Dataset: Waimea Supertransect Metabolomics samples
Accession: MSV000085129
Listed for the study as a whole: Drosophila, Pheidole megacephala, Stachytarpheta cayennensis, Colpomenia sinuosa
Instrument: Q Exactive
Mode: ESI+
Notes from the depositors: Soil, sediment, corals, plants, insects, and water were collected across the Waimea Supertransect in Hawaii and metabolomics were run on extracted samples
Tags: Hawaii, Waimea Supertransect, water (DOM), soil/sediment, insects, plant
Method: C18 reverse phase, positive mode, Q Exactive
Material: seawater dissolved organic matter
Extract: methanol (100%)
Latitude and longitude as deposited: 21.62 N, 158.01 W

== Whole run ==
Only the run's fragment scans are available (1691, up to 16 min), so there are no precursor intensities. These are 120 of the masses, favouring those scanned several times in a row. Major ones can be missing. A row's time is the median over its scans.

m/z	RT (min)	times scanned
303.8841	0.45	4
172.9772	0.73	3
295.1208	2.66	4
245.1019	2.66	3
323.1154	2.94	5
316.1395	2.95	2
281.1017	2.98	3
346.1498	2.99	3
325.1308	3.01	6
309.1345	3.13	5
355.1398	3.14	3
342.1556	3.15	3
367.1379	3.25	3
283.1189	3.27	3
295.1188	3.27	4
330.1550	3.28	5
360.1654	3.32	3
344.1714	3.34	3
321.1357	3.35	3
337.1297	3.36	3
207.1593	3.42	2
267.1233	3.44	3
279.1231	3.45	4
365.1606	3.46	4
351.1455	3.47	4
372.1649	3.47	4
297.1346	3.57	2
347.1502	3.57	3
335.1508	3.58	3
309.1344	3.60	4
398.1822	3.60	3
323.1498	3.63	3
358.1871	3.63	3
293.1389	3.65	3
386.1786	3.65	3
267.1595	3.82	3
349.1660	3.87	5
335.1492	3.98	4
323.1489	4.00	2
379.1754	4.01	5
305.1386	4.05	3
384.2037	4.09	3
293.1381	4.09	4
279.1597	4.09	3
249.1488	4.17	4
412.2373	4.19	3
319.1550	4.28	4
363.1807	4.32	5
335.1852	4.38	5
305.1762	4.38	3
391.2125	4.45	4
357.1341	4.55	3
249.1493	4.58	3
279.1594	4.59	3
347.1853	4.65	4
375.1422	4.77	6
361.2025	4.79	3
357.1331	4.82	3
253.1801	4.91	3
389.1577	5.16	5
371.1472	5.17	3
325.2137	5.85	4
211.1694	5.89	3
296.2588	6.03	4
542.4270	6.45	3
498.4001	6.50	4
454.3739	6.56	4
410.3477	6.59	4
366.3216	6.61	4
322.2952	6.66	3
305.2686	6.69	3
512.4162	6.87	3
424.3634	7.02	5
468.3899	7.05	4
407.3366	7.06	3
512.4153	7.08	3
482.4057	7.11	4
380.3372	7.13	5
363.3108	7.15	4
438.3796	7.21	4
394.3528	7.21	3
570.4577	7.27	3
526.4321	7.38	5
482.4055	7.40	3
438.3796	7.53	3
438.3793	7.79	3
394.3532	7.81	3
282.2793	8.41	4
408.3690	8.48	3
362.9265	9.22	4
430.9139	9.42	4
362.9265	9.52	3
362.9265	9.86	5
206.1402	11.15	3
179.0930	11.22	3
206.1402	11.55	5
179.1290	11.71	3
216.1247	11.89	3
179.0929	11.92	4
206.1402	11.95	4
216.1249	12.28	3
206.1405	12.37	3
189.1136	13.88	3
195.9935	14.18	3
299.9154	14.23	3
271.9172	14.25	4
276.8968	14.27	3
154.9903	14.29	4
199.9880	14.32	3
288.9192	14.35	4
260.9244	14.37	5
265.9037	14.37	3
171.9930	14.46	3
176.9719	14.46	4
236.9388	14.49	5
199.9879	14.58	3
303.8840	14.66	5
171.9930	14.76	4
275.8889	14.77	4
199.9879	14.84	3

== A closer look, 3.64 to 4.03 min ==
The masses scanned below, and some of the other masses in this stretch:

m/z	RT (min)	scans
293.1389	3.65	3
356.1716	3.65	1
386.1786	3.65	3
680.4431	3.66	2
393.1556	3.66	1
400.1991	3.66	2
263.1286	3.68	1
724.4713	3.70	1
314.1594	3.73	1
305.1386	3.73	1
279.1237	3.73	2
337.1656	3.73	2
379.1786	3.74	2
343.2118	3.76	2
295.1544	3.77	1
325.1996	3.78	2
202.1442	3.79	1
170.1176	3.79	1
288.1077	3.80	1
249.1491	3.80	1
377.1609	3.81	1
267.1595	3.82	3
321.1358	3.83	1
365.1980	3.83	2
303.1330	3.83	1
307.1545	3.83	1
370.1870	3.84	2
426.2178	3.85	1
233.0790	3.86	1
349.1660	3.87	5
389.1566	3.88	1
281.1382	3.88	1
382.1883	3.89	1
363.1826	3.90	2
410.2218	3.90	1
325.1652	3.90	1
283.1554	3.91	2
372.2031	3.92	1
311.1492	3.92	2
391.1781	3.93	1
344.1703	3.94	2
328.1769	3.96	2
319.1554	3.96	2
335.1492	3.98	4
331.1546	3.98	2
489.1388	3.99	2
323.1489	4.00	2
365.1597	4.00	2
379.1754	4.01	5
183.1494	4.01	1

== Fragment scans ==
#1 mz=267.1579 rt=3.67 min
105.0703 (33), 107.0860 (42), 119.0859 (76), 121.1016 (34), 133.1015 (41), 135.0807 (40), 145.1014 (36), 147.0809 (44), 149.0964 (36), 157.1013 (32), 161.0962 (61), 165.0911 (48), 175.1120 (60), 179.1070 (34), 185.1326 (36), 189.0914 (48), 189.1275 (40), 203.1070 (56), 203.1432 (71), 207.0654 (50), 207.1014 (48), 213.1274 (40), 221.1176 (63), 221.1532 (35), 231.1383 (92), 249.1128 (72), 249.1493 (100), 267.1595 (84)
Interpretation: Level 3: related to the [M+H]+ ion of parthenolide, C=C1C(=O)OC2C1CCC(C)=CCCC1(C)OC21, with +H2O (+18.0106 Da). Ion formula C15H23O4+. Probably water added: a hydrated form, or a less dehydrated ion of the same compound; the site is not known. Treat the relationship as a lead only.
Peak formulas, by exact mass: 267.1595: C15H23O4+ (precursor) | 249.1493: C15H21O3+ loss of H2O | 231.1383: C15H19O2+ loss of 2 H2O | 221.1176: C13H17O3+ loss of C2H6O | 213.1274: C15H17O+ loss of 3 H2O | 207.1014: C12H15O3+ loss of C3H8O | 203.1432: C14H19O+ loss of CH2O2 + H2O | 203.1070: C13H15O2+ | 189.1275: C13H17O+ loss of C2H6O3 | 189.0914: C12H13O2+ | 185.1326: C14H17+ | 179.1070: C11H15O2+ loss of C4H8O2 | 175.1120: C12H15O+ loss of C3H8O3 | 165.0911: C10H13O2+ | 161.0962: C11H13O+ | 157.1013: C12H13+ | 149.0964: C10H13O+ | 147.0809: C10H11O+ | 145.1014: C11H13+ | 135.0807: C9H11O+ | 133.1015: C10H13+ | 121.1016: C9H13+ | 119.0859: C9H11+ | 107.0860: C8H11+ | 105.0703: C8H9+

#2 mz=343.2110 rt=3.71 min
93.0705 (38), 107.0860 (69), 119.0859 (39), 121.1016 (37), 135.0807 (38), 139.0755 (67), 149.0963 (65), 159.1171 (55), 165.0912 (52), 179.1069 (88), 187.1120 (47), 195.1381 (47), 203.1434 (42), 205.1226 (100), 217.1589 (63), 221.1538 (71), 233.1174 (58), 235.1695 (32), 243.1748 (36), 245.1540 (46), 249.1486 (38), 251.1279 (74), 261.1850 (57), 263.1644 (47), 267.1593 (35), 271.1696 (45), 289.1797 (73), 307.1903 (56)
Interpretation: Likely formula C18H30O6 ([M+H]+, ion C18H31O6+). Estimated probability 0.91.
Peak formulas, by exact mass: 307.1903: C18H27O4+ loss of 2 H2O | 289.1797: C18H25O3+ loss of 3 H2O | 271.1696: C18H23O2+ | 267.1593: C15H23O4+ loss of C3H8O2 | 263.1644: C16H23O3+ | 261.1850: C17H25O2+ | 249.1486: C15H21O3+ | 245.1540: C16H21O2+ | 243.1748: C17H23O+ | 235.1695: C15H23O2+ | 221.1538: C14H21O2+ | 217.1589: C15H21O+ | 195.1381: C12H19O2+ | 187.1120: C13H15O+ | 179.1069: C11H15O2+ | 165.0912: C10H13O2+ | 159.1171: C12H15+ | 149.0963: C10H13O+ | 139.0755: C8H11O2+ | 135.0807: C9H11O+ | 121.1016: C9H13+ | 119.0859: C9H11+ | 107.0860: C8H11+ | 93.0705: C7H9+

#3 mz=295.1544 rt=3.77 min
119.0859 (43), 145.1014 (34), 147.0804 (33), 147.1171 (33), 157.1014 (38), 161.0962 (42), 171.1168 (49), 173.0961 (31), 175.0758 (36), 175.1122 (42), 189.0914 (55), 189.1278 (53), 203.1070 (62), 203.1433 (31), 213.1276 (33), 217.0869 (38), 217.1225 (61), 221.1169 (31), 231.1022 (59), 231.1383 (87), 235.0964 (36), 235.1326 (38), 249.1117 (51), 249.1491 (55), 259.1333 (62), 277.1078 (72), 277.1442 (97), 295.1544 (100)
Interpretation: Composition C16H23O5+; not identified further. Estimated probability 1.00.
Peak formulas, by exact mass: 295.1544: C16H23O5+ (precursor) | 277.1442: C16H21O4+ loss of H2O | 259.1333: C16H19O3+ loss of 2 H2O | 249.1491: C15H21O3+ loss of CH2O2 | 235.0964: C13H15O4+ loss of C3H8O | 231.1383: C15H19O2+ loss of CH2O2 + H2O | 231.1022: C14H15O3+ | 217.1225: C14H17O2+ loss of C2H6O3 | 217.0869: C13H13O3+ | 213.1276: C15H17O+ | 203.1433: C14H19O+ loss of C2H4O4 | 203.1070: C13H15O2+ loss of C3H8O3 | 189.1278: C13H17O+ | 189.0914: C12H13O2+ | 175.1122: C12H15O+ | 175.0758: C11H11O2+ | 173.0961: C12H13O+ | 171.1168: C13H15+ | 161.0962: C11H13O+ | 157.1014: C12H13+ | 147.1171: C11H15+ | 147.0804: C10H11O+ | 145.1014: C11H13+ | 119.0859: C9H11+

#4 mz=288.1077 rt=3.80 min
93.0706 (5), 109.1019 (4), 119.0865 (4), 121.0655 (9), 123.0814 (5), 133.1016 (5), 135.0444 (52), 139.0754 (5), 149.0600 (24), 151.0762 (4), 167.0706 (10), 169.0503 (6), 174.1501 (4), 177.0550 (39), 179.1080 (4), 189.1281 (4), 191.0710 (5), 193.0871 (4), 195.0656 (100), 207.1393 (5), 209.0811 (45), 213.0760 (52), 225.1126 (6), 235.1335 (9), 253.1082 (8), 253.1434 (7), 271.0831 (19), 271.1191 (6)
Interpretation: Likely formula C12H14O7 ([M+NH4]+, ion C12H18NO7+). Estimated probability 0.75.
Peak formulas, by exact mass: 271.0831: C12H15O7+ loss of NH3 | 213.0760: C10H13O5+ loss of C2H5NO2 | 209.0811: C11H13O4+ loss of CH5NO3 | 195.0656: C10H11O4+ loss of C2H7NO3 | 193.0871: C11H13O3+ loss of CH5NO4 | 191.0710: C11H11O3+ | 177.0550: C10H9O3+ | 169.0503: C8H9O4+ | 167.0706: C9H11O3+ | 151.0762: C9H11O2+ | 149.0600: C9H9O2+ | 139.0754: C8H11O2+ | 135.0444: C8H7O2+ | 133.1016: C10H13+ | 123.0814: C8H11O+ | 121.0655: C8H9O+ | 119.0865: C9H11+ | 109.1019: C8H13+ | 93.0706: C7H9+

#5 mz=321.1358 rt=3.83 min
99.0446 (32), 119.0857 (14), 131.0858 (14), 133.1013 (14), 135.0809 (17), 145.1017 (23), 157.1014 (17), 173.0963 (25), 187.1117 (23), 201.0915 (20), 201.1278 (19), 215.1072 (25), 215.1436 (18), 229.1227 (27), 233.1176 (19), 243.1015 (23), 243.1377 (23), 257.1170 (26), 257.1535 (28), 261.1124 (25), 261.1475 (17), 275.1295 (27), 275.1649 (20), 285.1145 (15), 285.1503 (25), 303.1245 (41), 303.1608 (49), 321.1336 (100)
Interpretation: Mass differences fit 2 H2O to 285.1145. Low-mass fragments fit 157.1014 C12H13+, 145.1017 C11H13+, 135.0809 C9H11O+, 133.1013 C10H13+, 131.0858 C10H11+, 119.0857 C9H11+, 99.0446 C5H7O2+. No confident formula. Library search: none.

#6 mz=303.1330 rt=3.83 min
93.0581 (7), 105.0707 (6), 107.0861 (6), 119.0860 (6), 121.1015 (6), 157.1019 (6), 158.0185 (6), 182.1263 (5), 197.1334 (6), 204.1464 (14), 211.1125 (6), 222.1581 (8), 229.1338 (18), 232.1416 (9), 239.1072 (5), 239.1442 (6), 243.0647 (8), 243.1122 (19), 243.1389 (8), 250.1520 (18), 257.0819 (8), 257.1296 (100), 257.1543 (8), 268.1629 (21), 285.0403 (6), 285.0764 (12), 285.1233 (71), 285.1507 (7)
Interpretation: Likely formula C16H18N2O4 ([M+H]+, ion C16H19N2O4+). Estimated probability 0.88.
Peak formulas, by exact mass: 285.1233: C16H17N2O3+ loss of H2O | 257.1296: C15H17N2O2+ loss of CH2O2 | 257.0819: C15H13O4+ loss of CH6N2 | 229.1338: C14H17N2O+ loss of C2H2O3 | 211.1125: C15H15O+ loss of CH4N2O3 | 197.1334: C15H17+ | 157.1019: C12H13+ | 121.1015: C9H13+ | 119.0860: C9H11+ | 107.0861: C8H11+ | 105.0707: C8H9+
Chance of each structure for C16H18N2O4 [M+H]+: C=CC1=C(C)C(=CC2=C(C)C(CCC(=O)O)C(=O)N2)NC1=O, p=0.10 | C=CC1=C(C)C(=O)NC1=CC1=C(C)C(CCC(=O)O)C(=O)N1, p=0.05 | something else, p=0.85

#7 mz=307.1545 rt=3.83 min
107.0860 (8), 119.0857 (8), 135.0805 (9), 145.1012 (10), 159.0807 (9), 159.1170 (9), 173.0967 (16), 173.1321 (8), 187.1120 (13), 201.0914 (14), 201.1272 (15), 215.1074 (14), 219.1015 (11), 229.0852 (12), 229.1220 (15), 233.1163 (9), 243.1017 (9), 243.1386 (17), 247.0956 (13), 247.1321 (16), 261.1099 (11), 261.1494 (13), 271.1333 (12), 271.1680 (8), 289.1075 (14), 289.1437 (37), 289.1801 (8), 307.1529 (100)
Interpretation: Mass differences fit H2O to 289.1437, 2 H2O to 271.1333, CH2O2 to 261.1494, CH2O2 + H2O to 243.1386. Low-mass fragments fit 159.1170 C12H15+, 145.1012 C11H13+, 119.0857 C9H11+, 107.0860 C8H11+. No confident formula. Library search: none.

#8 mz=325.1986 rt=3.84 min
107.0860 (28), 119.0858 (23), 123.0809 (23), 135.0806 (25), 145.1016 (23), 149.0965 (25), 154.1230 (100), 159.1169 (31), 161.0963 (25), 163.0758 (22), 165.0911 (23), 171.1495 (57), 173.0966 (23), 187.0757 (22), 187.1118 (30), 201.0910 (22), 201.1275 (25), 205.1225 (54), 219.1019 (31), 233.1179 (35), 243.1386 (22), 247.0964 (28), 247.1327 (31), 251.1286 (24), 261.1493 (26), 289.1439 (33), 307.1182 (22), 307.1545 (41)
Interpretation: Low-mass fragments fit 159.1169 C12H15+, 145.1016 C11H13+, 123.0809 C8H11O+, 119.0858 C9H11+, 107.0860 C8H11+. No confident formula. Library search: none.

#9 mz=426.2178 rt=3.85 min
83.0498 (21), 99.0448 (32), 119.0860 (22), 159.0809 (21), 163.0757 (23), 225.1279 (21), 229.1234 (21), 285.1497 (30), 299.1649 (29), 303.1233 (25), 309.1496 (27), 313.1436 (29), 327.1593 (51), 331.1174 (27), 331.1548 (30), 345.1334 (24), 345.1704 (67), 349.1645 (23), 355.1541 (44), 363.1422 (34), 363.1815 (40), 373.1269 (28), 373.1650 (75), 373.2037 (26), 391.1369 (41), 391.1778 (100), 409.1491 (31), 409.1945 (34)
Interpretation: Low-mass fragments fit 119.0860 C9H11+, 99.0448 C5H7O2+, 83.0498 C5H7O+. No confident formula. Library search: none.

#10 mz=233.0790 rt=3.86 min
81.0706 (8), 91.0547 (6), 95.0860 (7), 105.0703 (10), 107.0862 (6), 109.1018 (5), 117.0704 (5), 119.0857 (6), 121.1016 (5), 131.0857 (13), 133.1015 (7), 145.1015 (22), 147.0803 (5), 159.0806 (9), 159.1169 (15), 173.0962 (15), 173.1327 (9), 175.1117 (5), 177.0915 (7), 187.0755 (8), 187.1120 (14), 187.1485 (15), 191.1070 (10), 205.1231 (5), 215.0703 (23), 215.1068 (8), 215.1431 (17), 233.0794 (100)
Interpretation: Likely formula C11H14O4 ([M+Na]+, ion C11H14NaO4+).

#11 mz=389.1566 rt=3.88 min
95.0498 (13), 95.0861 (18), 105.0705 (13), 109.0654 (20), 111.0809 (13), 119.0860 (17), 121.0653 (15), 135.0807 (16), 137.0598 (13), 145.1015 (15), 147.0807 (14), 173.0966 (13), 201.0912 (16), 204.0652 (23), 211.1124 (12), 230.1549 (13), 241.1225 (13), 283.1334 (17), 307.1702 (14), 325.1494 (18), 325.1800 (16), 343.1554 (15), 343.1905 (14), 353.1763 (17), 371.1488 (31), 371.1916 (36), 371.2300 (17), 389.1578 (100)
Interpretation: Best ion formula, uncertain: C19H26NaO7+. A better scan would help confirm this. Estimated probability 0.73.
Peak formulas, by exact mass: 389.1578: C19H26NaO7+ (precursor) | 371.1488: C19H24NaO6+ loss of H2O | 283.1334: C18H19O3+ | 241.1225: C16H17O2+ | 211.1124: C15H15O+ | 201.0912: C13H13O2+ | 173.0966: C12H13O+ | 147.0807: C10H11O+ | 145.1015: C11H13+ | 137.0598: C8H9O2+ | 135.0807: C9H11O+ | 121.0653: C8H9O+ | 119.0860: C9H11+ | 111.0809: C7H11O+ | 109.0654: C7H9O+ | 105.0705: C8H9+ | 95.0861: C7H11+ | 95.0498: C6H7O+

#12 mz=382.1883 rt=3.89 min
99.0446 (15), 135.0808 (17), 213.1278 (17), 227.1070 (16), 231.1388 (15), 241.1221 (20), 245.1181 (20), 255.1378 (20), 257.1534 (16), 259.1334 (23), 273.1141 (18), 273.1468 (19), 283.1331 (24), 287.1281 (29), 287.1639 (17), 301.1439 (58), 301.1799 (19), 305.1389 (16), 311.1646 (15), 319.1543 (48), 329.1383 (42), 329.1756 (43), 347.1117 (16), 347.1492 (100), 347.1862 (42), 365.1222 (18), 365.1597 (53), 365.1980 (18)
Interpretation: Likely formula C19H24O7 ([M+NH4]+, ion C19H28NO7+). Estimated probability 0.95.
Peak formulas, by exact mass: 365.1597: C19H25O7+ loss of NH3 | 347.1492: C19H23O6+ loss of H2O + NH3 | 329.1383: C19H21O5+ loss of 2 H2O + NH3 | 319.1543: C18H23O5+ loss of CH5NO2 | 305.1389: C17H21O5+ loss of C2H7NO2 | 301.1439: C18H21O4+ | 287.1639: C18H23O3+ loss of CH5NO4 | 287.1281: C17H19O4+ | 283.1331: C18H19O3+ | 273.1141: C16H17O4+ | 259.1334: C16H19O3+ | 257.1534: C17H21O2+ | 255.1378: C17H19O2+ | 245.1181: C15H17O3+ | 241.1221: C16H17O2+ | 231.1388: C15H19O2+ | 213.1278: C15H17O+ | 135.0808: C9H11O+ | 99.0446: C5H7O2+

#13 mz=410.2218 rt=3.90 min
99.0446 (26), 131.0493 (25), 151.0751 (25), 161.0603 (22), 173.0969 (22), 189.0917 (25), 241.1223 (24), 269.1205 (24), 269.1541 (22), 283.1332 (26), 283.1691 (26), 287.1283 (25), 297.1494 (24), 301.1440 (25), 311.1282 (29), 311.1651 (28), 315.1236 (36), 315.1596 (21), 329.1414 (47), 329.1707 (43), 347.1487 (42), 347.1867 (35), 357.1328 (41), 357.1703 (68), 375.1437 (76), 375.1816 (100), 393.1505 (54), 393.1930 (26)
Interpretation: Low-mass fragments fit 99.0446 C5H7O2+. No confident formula. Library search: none.

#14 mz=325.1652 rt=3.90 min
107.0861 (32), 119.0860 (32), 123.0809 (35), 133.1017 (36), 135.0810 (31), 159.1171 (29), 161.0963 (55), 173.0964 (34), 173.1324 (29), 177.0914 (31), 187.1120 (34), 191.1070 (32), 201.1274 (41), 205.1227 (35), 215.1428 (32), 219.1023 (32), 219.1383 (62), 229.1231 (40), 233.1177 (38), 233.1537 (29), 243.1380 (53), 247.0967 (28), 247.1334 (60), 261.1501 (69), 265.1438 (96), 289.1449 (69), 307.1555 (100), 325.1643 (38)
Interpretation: Likely formula C17H24O6 ([M+H]+, ion C17H25O6+). Estimated probability 0.84.
Peak formulas, by exact mass: 325.1643: C17H25O6+ (precursor) | 307.1555: C17H23O5+ loss of H2O | 289.1449: C17H21O4+ loss of 2 H2O | 265.1438: C15H21O4+ loss of C2H4O2 | 261.1501: C16H21O3+ loss of CH2O2 + H2O | 247.1334: C15H19O3+ loss of C2H6O3 | 247.0967: C14H15O4+ | 243.1380: C16H19O2+ | 233.1537: C15H21O2+ loss of C2H4O4 | 233.1177: C14H17O3+ loss of C3H8O3 | 229.1231: C15H17O2+ | 219.1383: C14H19O2+ | 219.1023: C13H15O3+ | 205.1227: C13H17O2+ | 201.1274: C14H17O+ | 191.1070: C12H15O2+ | 187.1120: C13H15O+ | 177.0914: C11H13O2+ | 173.1324: C13H17+ | 173.0964: C12H13O+ | 161.0963: C11H13O+ | 159.1171: C12H15+ | 135.0810: C9H11O+ | 133.1017: C10H13+ | 123.0809: C8H11O+ | 119.0860: C9H11+ | 107.0861: C8H11+

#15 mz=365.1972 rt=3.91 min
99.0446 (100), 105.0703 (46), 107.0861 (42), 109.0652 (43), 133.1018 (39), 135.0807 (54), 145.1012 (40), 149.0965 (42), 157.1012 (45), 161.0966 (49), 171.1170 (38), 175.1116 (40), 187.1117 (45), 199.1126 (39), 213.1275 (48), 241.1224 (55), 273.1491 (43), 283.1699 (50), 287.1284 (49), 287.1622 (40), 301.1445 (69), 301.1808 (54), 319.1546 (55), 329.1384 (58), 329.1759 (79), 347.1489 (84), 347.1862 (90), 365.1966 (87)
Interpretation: Best ion formula, uncertain: C20H29O6+. Estimated probability 0.84.
Peak formulas, by exact mass: 365.1966: C20H29O6+ (precursor) | 347.1862: C20H27O5+ loss of H2O | 329.1759: C20H25O4+ loss of 2 H2O | 319.1546: C18H23O5+ loss of C2H6O | 301.1808: C19H25O3+ loss of CH2O2 + H2O | 301.1445: C18H21O4+ | 287.1284: C17H19O4+ | 283.1699: C19H23O2+ | 273.1491: C17H21O3+ loss of C3H8O3 | 213.1275: C15H17O+ | 199.1126: C14H15O+ | 187.1117: C13H15O+ | 175.1116: C12H15O+ | 171.1170: C13H15+ | 161.0966: C11H13O+ | 157.1012: C12H13+ | 149.0965: C10H13O+ | 145.1012: C11H13+ | 135.0807: C9H11O+ | 133.1018: C10H13+ | 109.0652: C7H9O+ | 107.0861: C8H11+ | 105.0703: C8H9+ | 99.0446: C5H7O2+

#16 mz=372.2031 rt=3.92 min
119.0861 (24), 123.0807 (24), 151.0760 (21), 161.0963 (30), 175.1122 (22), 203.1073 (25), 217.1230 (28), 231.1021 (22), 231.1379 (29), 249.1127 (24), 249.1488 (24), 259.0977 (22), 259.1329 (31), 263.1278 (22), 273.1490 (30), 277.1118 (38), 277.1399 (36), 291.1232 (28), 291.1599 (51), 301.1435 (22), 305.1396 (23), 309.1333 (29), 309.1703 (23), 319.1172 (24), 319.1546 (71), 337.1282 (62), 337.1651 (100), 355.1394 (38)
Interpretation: Likely formula C18H26O7 ([M+NH4]+, ion C18H30NO7+). Estimated probability 0.93.
Peak formulas, by exact mass: 337.1651: C18H25O6+ loss of H2O + NH3 | 319.1546: C18H23O5+ loss of 2 H2O + NH3 | 309.1703: C17H25O5+ loss of CH5NO2 | 309.1333: C16H21O6+ | 305.1396: C17H21O5+ | 301.1435: C18H21O4+ | 291.1599: C17H23O4+ | 291.1232: C16H19O5+ | 273.1490: C17H21O3+ | 263.1278: C15H19O4+ | 259.1329: C16H19O3+ | 259.0977: C15H15O4+ | 249.1488: C15H21O3+ | 231.1379: C15H19O2+ | 203.1073: C13H15O2+ | 175.1122: C12H15O+ | 161.0963: C11H13O+ | 151.0760: C9H11O2+ | 123.0807: C8H11O+ | 119.0861: C9H11+

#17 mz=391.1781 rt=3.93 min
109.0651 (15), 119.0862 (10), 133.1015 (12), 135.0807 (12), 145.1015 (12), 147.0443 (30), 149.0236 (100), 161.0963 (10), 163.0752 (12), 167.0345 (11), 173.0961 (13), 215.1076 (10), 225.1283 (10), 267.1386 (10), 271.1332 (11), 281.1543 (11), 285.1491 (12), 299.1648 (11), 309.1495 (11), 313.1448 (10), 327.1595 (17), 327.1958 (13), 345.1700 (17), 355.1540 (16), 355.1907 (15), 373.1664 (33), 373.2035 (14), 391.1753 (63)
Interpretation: Low-mass fragments fit 145.1015 C11H13+, 133.1015 C10H13+, 119.0862 C9H11+, 109.0651 C7H9O+. No confident formula. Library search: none.

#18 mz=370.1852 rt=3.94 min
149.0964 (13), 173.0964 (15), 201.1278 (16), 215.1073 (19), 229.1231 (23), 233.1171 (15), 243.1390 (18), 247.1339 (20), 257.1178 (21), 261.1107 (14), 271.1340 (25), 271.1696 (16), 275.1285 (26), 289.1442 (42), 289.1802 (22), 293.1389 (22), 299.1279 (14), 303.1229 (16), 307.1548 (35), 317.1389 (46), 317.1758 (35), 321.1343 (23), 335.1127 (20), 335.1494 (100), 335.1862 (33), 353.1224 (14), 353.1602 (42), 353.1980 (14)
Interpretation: Likely formula C18H24O7 ([M+NH4]+, ion C18H28NO7+). Estimated probability 0.96.
Peak formulas, by exact mass: 353.1602: C18H25O7+ loss of NH3 | 335.1494: C18H23O6+ loss of H2O + NH3 | 321.1343: C17H21O6+ | 317.1389: C18H21O5+ loss of 2 H2O + NH3 | 307.1548: C17H23O5+ loss of CH5NO2 | 303.1229: C17H19O5+ | 299.1279: C18H19O4+ | 293.1389: C16H21O5+ loss of C2H7NO2 | 289.1442: C17H21O4+ | 275.1285: C16H19O4+ | 271.1340: C17H19O3+ | 257.1178: C16H17O3+ | 247.1339: C15H19O3+ | 243.1390: C16H19O2+ | 233.1171: C14H17O3+ | 229.1231: C15H17O2+ | 201.1278: C14H17O+ | 173.0964: C12H13O+ | 149.0964: C10H13O+

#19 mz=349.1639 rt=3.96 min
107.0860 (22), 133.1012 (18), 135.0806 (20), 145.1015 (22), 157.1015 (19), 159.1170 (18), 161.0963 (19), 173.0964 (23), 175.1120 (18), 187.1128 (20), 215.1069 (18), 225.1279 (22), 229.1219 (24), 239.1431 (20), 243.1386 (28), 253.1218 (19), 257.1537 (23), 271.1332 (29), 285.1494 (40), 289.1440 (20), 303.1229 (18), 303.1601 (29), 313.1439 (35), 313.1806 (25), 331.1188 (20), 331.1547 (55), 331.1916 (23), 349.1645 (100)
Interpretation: Composition C19H25O6+; not identified further. Estimated probability 1.00.
Peak formulas, by exact mass: 349.1645: C19H25O6+ (precursor) | 331.1547: C19H23O5+ loss of H2O | 313.1439: C19H21O4+ loss of 2 H2O | 303.1601: C18H23O4+ loss of CH2O2 | 303.1229: C17H19O5+ loss of C2H6O | 289.1440: C17H21O4+ loss of C2H4O2 | 285.1494: C18H21O3+ loss of CH2O2 + H2O | 271.1332: C17H19O3+ loss of C2H6O3 | 257.1537: C17H21O2+ loss of C2H4O4 | 243.1386: C16H19O2+ | 239.1431: C17H19O+ | 225.1279: C16H17O+ | 215.1069: C14H15O2+ | 187.1128: C13H15O+ | 175.1120: C12H15O+ | 173.0964: C12H13O+ | 161.0963: C11H13O+ | 159.1170: C12H15+ | 157.1015: C12H13+ | 145.1015: C11H13+ | 135.0806: C9H11O+ | 133.1012: C10H13+ | 107.0860: C8H11+

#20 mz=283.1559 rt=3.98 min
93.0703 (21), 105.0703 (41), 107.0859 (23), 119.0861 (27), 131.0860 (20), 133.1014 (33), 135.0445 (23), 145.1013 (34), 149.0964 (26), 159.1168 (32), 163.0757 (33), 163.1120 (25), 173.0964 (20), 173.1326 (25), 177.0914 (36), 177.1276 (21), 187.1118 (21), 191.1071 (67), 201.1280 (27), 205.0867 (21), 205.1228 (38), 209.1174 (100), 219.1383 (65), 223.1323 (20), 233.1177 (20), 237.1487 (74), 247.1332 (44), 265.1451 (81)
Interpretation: Likely formula C15H22O5 ([M+H]+, ion C15H23O5+). Estimated probability 0.94.
Peak formulas, by exact mass: 265.1451: C15H21O4+ loss of H2O | 247.1332: C15H19O3+ loss of 2 H2O | 237.1487: C14H21O3+ loss of CH2O2 | 233.1177: C14H17O3+ | 219.1383: C14H19O2+ loss of CH2O2 + H2O | 209.1174: C12H17O3+ loss of C3H6O2 | 205.1228: C13H17O2+ loss of C2H6O3 | 205.0867: C12H13O3+ | 201.1280: C14H17O+ | 191.1071: C12H15O2+ loss of C3H8O3 | 187.1118: C13H15O+ | 177.1276: C12H17O+ | 177.0914: C11H13O2+ | 173.1326: C13H17+ | 173.0964: C12H13O+ | 163.1120: C11H15O+ | 163.0757: C10H11O2+ | 159.1168: C12H15+ | 149.0964: C10H13O+ | 145.1013: C11H13+ | 135.0445: C8H7O2+ | 133.1014: C10H13+ | 131.0860: C10H11+ | 119.0861: C9H11+ | 107.0859: C8H11+ | 105.0703: C8H9+ | 93.0703: C7H9+
Chance of each structure for C15H22O5 [M+H]+: artemisinin, CC1CCC2C(C)C(=O)OC3OC4(C)CCC1C32OO4, p=0.09 | CCC1C(=O)OC2OC3(C)CCC4CCCC1C42OO3, p=0.03 | something else, p=0.88

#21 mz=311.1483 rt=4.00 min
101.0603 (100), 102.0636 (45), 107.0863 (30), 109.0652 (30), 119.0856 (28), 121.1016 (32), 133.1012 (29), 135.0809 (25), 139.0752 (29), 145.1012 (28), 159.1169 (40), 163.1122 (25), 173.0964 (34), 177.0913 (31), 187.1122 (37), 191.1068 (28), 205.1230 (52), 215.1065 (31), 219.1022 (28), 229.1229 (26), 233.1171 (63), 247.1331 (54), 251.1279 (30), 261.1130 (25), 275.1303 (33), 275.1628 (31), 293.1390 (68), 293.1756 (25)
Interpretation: Likely formula C16H22O6 ([M+H]+, ion C16H23O6+). Estimated probability 0.91.
Peak formulas, by exact mass: 293.1390: C16H21O5+ loss of H2O | 261.1130: C15H17O4+ | 251.1279: C14H19O4+ loss of C2H4O2 | 247.1331: C15H19O3+ loss of CH2O2 + H2O | 233.1171: C14H17O3+ loss of C2H6O3 | 229.1229: C15H17O2+ | 219.1022: C13H15O3+ loss of C3H8O3 | 215.1065: C14H15O2+ | 205.1230: C13H17O2+ | 191.1068: C12H15O2+ | 187.1122: C13H15O+ | 177.0913: C11H13O2+ | 173.0964: C12H13O+ | 163.1122: C11H15O+ | 159.1169: C12H15+ | 145.1012: C11H13+ | 139.0752: C8H11O2+ | 135.0809: C9H11O+ | 133.1012: C10H13+ | 121.1016: C9H13+ | 119.0856: C9H11+ | 109.0652: C7H9O+ | 107.0863: C8H11+ | 101.0603: C5H9O2+

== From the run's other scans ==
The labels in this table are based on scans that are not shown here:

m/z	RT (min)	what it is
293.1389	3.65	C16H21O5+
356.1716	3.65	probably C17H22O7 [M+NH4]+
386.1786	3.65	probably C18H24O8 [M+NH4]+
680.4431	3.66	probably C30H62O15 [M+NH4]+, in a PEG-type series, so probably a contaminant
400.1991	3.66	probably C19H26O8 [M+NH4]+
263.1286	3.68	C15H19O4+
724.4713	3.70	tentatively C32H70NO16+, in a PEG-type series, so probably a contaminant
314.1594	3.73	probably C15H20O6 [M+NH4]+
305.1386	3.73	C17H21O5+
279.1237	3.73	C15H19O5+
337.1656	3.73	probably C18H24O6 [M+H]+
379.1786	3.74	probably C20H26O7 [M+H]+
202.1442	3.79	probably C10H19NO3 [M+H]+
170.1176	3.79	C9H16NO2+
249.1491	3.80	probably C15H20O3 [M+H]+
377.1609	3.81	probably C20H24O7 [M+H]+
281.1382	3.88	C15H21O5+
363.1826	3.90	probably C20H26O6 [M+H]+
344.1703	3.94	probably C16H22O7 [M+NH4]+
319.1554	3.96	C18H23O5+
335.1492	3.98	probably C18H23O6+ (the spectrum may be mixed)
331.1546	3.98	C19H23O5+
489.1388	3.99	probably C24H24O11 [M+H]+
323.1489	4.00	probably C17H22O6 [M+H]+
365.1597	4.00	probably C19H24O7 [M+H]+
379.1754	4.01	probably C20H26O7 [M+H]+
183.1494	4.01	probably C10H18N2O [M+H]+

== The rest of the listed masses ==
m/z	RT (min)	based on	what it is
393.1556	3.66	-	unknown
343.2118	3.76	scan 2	probably C18H30O6 [M+H]+
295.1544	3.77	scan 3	C16H23O5+
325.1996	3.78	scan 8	unknown
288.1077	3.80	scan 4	probably C12H14O7 [M+NH4]+
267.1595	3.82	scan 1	C15H23O4+
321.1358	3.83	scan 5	unknown
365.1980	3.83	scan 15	tentatively C20H29O6+
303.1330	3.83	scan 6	probably C16H18N2O4 [M+H]+
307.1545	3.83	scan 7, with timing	probably [M+H-H2O]+ of the molecule that gives 325.1652 (C17H24O6)
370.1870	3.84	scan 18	probably C18H24O7 [M+NH4]+
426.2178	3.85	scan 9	unknown
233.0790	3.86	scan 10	probably C11H14O4 [M+Na]+
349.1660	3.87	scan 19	C19H25O6+
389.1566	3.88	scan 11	tentatively C19H26NaO7+
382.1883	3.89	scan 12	probably C19H24O7 [M+NH4]+
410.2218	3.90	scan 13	unknown
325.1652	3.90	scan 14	probably C17H24O6 [M+H]+
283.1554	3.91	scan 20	probably C15H22O5 [M+H]+
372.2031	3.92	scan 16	probably C18H26O7 [M+NH4]+
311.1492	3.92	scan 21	probably C16H22O6 [M+H]+
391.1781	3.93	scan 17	unknown
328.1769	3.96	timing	probably [M+NH4]+ of the molecule that gives 311.1492 (C16H22O6)

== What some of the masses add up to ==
- At 3.90 min, 2 masses probably come from one molecule, C17H24O6: 325.1652 [M+H]+ and 307.1545 [M+H-H2O]+.
- At 3.92 min, 2 masses probably come from one molecule, C16H22O6: 311.1492 [M+H]+ and 328.1769 [M+NH4]+.